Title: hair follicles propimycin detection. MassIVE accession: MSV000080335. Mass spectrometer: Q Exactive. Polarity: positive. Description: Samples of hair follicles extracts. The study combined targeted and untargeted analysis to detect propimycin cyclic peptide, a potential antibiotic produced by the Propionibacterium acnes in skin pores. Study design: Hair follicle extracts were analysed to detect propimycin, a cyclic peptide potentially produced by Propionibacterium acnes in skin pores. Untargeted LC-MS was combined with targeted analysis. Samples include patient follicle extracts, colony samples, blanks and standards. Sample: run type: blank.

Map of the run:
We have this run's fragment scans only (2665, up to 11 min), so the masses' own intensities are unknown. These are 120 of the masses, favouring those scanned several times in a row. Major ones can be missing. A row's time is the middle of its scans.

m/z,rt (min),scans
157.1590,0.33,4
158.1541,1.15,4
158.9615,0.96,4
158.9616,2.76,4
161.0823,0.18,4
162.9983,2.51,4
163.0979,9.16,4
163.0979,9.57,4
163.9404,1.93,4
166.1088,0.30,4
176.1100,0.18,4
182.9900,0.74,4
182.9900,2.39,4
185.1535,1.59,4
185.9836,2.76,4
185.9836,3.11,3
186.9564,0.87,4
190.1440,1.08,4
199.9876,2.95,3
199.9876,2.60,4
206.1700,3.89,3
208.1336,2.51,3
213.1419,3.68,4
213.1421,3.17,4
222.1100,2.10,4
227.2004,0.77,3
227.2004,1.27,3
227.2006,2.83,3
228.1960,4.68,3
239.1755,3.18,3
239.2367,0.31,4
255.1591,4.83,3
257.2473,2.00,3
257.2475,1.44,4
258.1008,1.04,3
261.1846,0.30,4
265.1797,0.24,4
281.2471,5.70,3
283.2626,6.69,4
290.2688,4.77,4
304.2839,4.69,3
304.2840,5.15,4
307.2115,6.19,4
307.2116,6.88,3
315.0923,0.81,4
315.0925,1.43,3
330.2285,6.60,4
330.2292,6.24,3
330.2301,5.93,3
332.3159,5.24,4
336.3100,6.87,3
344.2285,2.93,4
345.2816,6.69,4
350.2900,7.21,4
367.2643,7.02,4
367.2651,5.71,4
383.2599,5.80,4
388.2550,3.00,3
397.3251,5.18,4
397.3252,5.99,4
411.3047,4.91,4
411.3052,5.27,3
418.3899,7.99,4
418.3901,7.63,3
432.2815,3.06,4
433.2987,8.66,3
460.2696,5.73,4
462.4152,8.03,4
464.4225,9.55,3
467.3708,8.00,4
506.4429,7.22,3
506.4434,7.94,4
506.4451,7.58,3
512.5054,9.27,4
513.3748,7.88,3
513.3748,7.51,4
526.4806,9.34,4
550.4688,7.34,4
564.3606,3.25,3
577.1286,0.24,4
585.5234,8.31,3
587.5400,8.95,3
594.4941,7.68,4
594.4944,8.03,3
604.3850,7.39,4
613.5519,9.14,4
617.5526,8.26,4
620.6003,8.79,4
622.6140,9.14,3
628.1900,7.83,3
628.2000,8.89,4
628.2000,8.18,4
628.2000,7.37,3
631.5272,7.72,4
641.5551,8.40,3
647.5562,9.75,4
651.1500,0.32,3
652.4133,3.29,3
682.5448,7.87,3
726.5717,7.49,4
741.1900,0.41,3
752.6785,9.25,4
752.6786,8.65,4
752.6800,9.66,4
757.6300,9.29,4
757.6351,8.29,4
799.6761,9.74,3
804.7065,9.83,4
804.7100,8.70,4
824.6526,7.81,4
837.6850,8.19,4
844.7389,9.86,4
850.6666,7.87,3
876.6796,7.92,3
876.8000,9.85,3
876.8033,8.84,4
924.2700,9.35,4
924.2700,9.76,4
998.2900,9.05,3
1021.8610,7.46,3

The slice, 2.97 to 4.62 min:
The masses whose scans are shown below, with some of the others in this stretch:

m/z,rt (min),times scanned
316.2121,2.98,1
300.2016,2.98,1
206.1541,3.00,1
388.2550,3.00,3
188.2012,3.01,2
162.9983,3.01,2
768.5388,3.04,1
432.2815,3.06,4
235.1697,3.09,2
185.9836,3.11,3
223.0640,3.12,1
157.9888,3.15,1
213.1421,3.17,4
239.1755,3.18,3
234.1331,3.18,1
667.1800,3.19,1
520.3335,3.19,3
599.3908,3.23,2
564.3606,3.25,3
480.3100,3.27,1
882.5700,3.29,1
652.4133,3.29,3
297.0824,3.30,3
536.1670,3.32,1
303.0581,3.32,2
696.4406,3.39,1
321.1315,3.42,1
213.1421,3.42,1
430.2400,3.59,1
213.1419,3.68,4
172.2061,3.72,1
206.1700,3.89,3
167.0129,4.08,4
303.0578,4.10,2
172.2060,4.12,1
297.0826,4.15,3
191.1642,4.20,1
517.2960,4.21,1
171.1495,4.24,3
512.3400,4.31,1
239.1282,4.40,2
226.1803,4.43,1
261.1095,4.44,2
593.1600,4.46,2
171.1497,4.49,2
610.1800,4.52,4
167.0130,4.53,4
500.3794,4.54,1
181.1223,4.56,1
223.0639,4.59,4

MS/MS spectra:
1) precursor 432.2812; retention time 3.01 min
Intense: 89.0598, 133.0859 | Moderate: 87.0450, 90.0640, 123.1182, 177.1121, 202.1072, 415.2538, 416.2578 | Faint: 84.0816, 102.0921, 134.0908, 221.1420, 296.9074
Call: [M+NH4]+ of C18H38O10, probably Nonaethylene glycol, OCCOCCOCCOCCOCCOCCOCCOCCOCCO. Likely class: Organooxygen compounds.
Annotated peaks:
  87.0450 C4H7O2+
  89.0598 C4H9O2+ (piece *CCOCCO)
  123.1182 C9H15+
  133.0859 C6H13O3+ (piece *CCOCCOCCO)
  177.1121 C8H17O4+ (piece *CCOCCOCCOCCO)
  202.1072 C9H16NO4+
  415.2538 C18H39O10+ loss of NH3
Ranked candidates for C18H38O10 [M+NH4]+:
  Nonaethylene glycol, OCCOCCOCCOCCOCCOCCOCCOCCOCCO (0.86)
  not listed (0.14)

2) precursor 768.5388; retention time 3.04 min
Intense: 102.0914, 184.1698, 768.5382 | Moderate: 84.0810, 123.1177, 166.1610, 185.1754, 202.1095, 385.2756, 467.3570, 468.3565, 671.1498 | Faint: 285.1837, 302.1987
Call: By mass alone: 123.1177 C9H15+, 84.0810 C5H10N+. Formula: undetermined. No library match.

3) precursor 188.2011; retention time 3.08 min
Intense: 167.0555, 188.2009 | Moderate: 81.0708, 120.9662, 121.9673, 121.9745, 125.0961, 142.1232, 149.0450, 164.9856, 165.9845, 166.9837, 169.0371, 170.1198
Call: Reads as siloxane background ion.

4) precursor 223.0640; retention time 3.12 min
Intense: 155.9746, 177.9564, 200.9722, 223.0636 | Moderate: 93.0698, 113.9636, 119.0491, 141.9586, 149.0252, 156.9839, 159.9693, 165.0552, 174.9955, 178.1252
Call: Formula: undetermined. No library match.

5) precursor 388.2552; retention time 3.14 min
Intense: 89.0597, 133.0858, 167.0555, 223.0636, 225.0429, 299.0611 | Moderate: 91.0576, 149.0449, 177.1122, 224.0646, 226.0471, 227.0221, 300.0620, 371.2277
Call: Reads as siloxane background ion.

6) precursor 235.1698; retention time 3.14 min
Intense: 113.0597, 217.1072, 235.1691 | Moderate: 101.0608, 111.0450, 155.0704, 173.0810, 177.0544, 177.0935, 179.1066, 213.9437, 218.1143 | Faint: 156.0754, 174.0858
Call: Ion formula probably C15H23O2+.

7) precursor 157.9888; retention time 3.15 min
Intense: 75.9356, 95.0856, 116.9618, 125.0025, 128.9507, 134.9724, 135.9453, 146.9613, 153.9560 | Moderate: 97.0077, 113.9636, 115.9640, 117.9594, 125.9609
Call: Reads as inorganic or metal-containing ion.

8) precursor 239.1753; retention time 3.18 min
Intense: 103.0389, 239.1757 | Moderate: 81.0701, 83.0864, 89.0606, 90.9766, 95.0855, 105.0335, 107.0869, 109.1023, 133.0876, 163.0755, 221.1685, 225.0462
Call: Ion formula probably C13H23N2O2+. The call may need more than this one scan.
Annotated peaks:
  81.0701 C6H9+
  83.0864 C6H11+
  95.0855 C7H11+
  105.0335 C7H5O+
  107.0869 C8H11+
  109.1023 C8H13+
  239.1757 C13H23N2O2+ precursor

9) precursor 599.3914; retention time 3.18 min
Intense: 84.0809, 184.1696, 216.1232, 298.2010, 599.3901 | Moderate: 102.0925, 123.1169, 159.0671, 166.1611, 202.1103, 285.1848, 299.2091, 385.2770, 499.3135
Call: Ion formula probably C31H55N2O9+.
Annotated peaks:
  84.0809 C5H10N+
  102.0925 C5H12NO+
  123.1169 C9H15+
  184.1696 C11H22NO+
  216.1232 C10H18NO4+
  285.1848 C19H25O2+
  298.2010 C16H28NO4+
  499.3135 C29H43N2O5+
  599.3901 C31H55N2O9+ precursor

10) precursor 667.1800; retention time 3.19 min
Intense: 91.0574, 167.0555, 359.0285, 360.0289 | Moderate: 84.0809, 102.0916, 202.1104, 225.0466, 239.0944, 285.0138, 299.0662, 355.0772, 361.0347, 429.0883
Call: Reads as siloxane background ion.

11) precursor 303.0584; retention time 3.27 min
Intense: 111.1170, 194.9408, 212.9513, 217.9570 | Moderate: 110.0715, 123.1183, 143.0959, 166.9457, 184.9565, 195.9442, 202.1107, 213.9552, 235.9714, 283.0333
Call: Reads as inorganic or metal-containing ion.

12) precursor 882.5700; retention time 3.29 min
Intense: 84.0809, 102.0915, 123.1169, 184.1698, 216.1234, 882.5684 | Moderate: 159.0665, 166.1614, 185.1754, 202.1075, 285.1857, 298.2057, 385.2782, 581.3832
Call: By mass alone: 84.0809 C5H10N+. Formula: undetermined. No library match.

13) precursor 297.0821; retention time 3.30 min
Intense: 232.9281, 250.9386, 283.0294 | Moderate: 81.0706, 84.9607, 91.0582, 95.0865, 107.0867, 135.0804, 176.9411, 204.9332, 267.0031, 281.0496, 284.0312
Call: Probably not a sample metabolite as such: iron adduct ion, FeC10H25O4S+.

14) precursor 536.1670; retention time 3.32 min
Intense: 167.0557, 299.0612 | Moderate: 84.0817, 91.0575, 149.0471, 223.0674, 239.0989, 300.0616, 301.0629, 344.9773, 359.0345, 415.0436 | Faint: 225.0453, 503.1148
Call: Reads as siloxane background ion.

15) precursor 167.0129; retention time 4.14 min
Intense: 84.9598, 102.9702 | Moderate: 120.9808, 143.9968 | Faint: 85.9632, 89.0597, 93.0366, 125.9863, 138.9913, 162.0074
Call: Reads as inorganic or metal-containing ion.

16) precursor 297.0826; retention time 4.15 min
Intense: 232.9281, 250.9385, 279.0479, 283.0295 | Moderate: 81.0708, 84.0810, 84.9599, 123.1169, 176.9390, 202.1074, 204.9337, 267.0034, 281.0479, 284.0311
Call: By mass alone: 84.0810 C5H10N+, 81.0708 C6H9+. Formula: undetermined. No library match.

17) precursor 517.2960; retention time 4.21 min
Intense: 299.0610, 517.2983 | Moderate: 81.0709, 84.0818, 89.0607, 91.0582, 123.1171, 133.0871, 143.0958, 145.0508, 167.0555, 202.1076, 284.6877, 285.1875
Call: By mass alone: 89.0607 C4H9O2+, 84.0818 C5H10N+, 81.0709 C6H9+. Formula: undetermined. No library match.

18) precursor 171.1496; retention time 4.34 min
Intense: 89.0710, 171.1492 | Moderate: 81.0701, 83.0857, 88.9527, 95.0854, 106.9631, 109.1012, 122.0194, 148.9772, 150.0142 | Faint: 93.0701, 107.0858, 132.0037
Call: Ion formula probably C9H19N2O+.
Annotated peaks:
  81.0701 C6H9+ loss of C3H10N2O
  83.0857 C6H11+ loss of C3H8N2O
  89.0710 C3H9N2O+ loss of C6H10
  93.0701 C7H9+
  95.0854 C7H11+ loss of C2H8N2O
  107.0858 C8H11+
  109.1012 C8H13+ loss of CH6N2O
  171.1492 C9H19N2O+ precursor

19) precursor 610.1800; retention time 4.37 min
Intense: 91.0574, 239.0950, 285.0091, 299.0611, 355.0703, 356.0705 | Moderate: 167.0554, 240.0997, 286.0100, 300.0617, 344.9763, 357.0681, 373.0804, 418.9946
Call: Reads as siloxane background ion.

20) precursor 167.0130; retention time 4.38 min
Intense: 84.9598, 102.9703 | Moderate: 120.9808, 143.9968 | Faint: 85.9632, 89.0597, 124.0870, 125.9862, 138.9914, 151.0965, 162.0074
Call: Reads as inorganic or metal-containing ion.

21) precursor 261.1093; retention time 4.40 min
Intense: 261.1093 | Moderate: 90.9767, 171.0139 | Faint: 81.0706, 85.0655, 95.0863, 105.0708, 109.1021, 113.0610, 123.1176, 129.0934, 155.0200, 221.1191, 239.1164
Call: Ion formula probably C13H18NaO4+. Another ion of the same compound would help confirm this.

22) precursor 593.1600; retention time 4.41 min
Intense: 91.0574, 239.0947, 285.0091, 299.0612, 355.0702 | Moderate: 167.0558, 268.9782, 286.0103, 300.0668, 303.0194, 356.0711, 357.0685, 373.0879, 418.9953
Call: Reads as siloxane background ion.

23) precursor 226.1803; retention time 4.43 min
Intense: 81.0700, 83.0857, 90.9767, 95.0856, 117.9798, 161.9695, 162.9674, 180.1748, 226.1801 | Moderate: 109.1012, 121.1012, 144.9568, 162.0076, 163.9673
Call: Ion formula probably C13H24NO2+. Much of the strong signal is not assigned to this ion.

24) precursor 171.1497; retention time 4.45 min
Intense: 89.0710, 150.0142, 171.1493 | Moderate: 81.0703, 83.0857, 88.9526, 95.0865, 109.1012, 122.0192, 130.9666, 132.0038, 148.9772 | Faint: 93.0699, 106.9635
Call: Ion formula probably C9H19N2O+. The call may need more than this one scan.

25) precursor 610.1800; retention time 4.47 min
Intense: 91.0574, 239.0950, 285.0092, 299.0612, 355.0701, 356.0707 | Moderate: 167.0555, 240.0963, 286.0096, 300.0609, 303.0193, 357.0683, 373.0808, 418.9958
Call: Reads as siloxane background ion.

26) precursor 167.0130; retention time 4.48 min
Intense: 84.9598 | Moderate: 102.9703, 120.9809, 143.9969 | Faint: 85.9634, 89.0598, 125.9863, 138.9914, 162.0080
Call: Reads as inorganic or metal-containing ion.

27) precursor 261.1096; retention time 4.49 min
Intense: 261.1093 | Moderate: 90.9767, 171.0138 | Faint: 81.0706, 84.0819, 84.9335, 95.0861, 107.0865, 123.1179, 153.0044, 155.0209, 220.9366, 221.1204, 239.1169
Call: Ion formula C13H18NaO4+; adduct and structure open. Another ion of the same compound would help confirm this.

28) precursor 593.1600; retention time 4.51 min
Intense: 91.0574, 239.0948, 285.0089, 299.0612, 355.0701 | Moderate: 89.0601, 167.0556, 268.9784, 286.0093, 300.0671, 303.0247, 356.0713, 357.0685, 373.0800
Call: Reads as siloxane background ion.

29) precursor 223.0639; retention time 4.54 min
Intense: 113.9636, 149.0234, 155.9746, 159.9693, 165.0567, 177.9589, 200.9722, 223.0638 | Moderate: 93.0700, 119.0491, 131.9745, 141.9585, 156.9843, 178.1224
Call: Formula: undetermined. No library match.

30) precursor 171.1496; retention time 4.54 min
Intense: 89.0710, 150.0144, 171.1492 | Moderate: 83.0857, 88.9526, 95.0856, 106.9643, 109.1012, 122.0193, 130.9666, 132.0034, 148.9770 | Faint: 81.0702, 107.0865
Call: Ion formula probably C9H19N2O+. The call may need more than this one scan.

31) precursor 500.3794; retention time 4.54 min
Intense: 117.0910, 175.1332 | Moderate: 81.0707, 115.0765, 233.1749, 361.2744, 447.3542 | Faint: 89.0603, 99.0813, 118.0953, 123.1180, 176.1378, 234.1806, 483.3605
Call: [M+NH4]+ of C24H50O9, probably PPG (8), CC(O)COC(C)COC(C)COC(C)COC(C)COC(C)COC(C)COC(C)CO. Likely class: Organooxygen compounds.
Annotated peaks:
  81.0707 C6H9+
  115.0765 C6H11O2+
  117.0910 C6H13O2+
  175.1332 C9H19O3+
  233.1749 C12H25O4+
Ranked candidates for C24H50O9 [M+NH4]+:
  PPG (8), CC(O)COC(C)COC(C)COC(C)COC(C)COC(C)COC(C)COC(C)CO (0.74)
  OCCCOCCCOCCCOCCCOCCCOCCCOCCCOCCCO (0.05)
  CC(O)COC(C)COC(C)COC(C)COCC(C)OCC(C)OCC(C)OCC(C)O (0.04)
  not listed (0.17)

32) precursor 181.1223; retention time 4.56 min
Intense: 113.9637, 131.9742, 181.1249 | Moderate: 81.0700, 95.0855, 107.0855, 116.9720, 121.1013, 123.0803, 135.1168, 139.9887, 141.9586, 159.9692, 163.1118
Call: Losses from the precursor: H2O to 163.1118, CH2O2 to 135.1168, C2H4O2 to 121.1013. Formula: undetermined. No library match.

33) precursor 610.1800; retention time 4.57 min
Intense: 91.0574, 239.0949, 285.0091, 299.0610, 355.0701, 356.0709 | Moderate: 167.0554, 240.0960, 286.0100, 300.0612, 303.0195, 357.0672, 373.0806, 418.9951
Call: Reads as siloxane background ion.

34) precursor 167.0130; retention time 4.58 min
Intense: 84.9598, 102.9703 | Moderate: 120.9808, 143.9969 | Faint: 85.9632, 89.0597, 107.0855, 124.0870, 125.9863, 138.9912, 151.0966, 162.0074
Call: Reads as inorganic or metal-containing ion.

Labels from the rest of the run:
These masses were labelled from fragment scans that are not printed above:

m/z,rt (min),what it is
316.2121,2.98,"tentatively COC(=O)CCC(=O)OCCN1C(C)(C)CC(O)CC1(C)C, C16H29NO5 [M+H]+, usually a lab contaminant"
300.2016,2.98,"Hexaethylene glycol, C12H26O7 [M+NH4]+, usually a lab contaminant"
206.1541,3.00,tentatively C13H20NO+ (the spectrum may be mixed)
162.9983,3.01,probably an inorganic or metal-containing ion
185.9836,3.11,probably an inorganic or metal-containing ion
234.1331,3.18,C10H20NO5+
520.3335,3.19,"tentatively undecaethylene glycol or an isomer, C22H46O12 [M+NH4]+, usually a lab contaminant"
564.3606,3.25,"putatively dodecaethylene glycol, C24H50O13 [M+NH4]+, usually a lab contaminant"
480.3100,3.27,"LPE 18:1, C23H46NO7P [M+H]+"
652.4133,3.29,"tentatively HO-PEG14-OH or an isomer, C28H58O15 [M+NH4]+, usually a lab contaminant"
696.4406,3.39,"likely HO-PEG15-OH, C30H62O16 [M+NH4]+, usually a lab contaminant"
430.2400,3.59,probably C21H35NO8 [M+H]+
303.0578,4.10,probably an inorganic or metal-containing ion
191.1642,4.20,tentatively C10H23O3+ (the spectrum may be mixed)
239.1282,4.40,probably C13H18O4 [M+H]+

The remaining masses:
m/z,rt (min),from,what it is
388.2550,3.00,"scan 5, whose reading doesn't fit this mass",unknown
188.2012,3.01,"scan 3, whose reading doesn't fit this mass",unknown
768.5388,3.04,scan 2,unknown
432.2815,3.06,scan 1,"likely Nonaethylene glycol, C18H38O10 [M+NH4]+, usually a lab contaminant"
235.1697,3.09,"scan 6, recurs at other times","tentatively C15H23O2+ (perhaps background, or a peak's tail)"
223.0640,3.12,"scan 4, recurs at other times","unknown (perhaps background, or a peak's tail)"
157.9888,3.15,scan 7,probably an inorganic or metal-containing ion
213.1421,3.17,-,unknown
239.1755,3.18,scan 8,tentatively C13H23N2O2+
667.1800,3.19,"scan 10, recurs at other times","probably a siloxane background ion (perhaps background, or a peak's tail)"
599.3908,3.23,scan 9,tentatively C31H55N2O9+
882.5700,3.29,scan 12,unknown
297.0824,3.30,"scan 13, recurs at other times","probably an iron adduct ion (perhaps background, or a peak's tail)"
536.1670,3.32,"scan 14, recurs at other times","probably a siloxane background ion (perhaps background, or a peak's tail)"
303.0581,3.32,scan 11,probably an inorganic or metal-containing ion
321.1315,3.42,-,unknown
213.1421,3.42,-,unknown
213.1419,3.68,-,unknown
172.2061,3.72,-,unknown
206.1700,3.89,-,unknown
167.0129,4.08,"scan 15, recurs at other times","probably an inorganic or metal-containing ion (perhaps background, or a peak's tail)"
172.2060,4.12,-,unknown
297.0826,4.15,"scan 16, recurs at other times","unknown (perhaps background, or a peak's tail)"
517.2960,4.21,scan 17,unknown
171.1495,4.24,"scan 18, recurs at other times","tentatively C9H19N2O+ (perhaps background, or a peak's tail)"
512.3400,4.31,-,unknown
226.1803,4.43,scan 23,tentatively C13H24NO2+ (the spectrum may be mixed)
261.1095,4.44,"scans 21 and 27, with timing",probably [M+Na]+ of the molecule that gives 239.1282 (C13H18O4)
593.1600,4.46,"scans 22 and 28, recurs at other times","probably a siloxane background ion (perhaps background, or a peak's tail)"
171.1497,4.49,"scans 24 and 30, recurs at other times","tentatively C9H19N2O+ (perhaps background, or a peak's tail)"
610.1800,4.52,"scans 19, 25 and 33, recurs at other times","probably a siloxane background ion (perhaps background, or a peak's tail)"
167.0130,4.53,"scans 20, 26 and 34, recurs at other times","probably an inorganic or metal-containing ion (perhaps background, or a peak's tail)"
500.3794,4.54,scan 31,"likely PPG (8), C24H50O9 [M+NH4]+, usually a lab contaminant"
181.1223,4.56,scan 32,unknown
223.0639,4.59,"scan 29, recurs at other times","unknown (perhaps background, or a peak's tail)"

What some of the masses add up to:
- At 4.40 min, 2 masses probably come from one molecule, C13H18O4: 239.1282 [M+H]+ and 261.1095 [M+Na]+.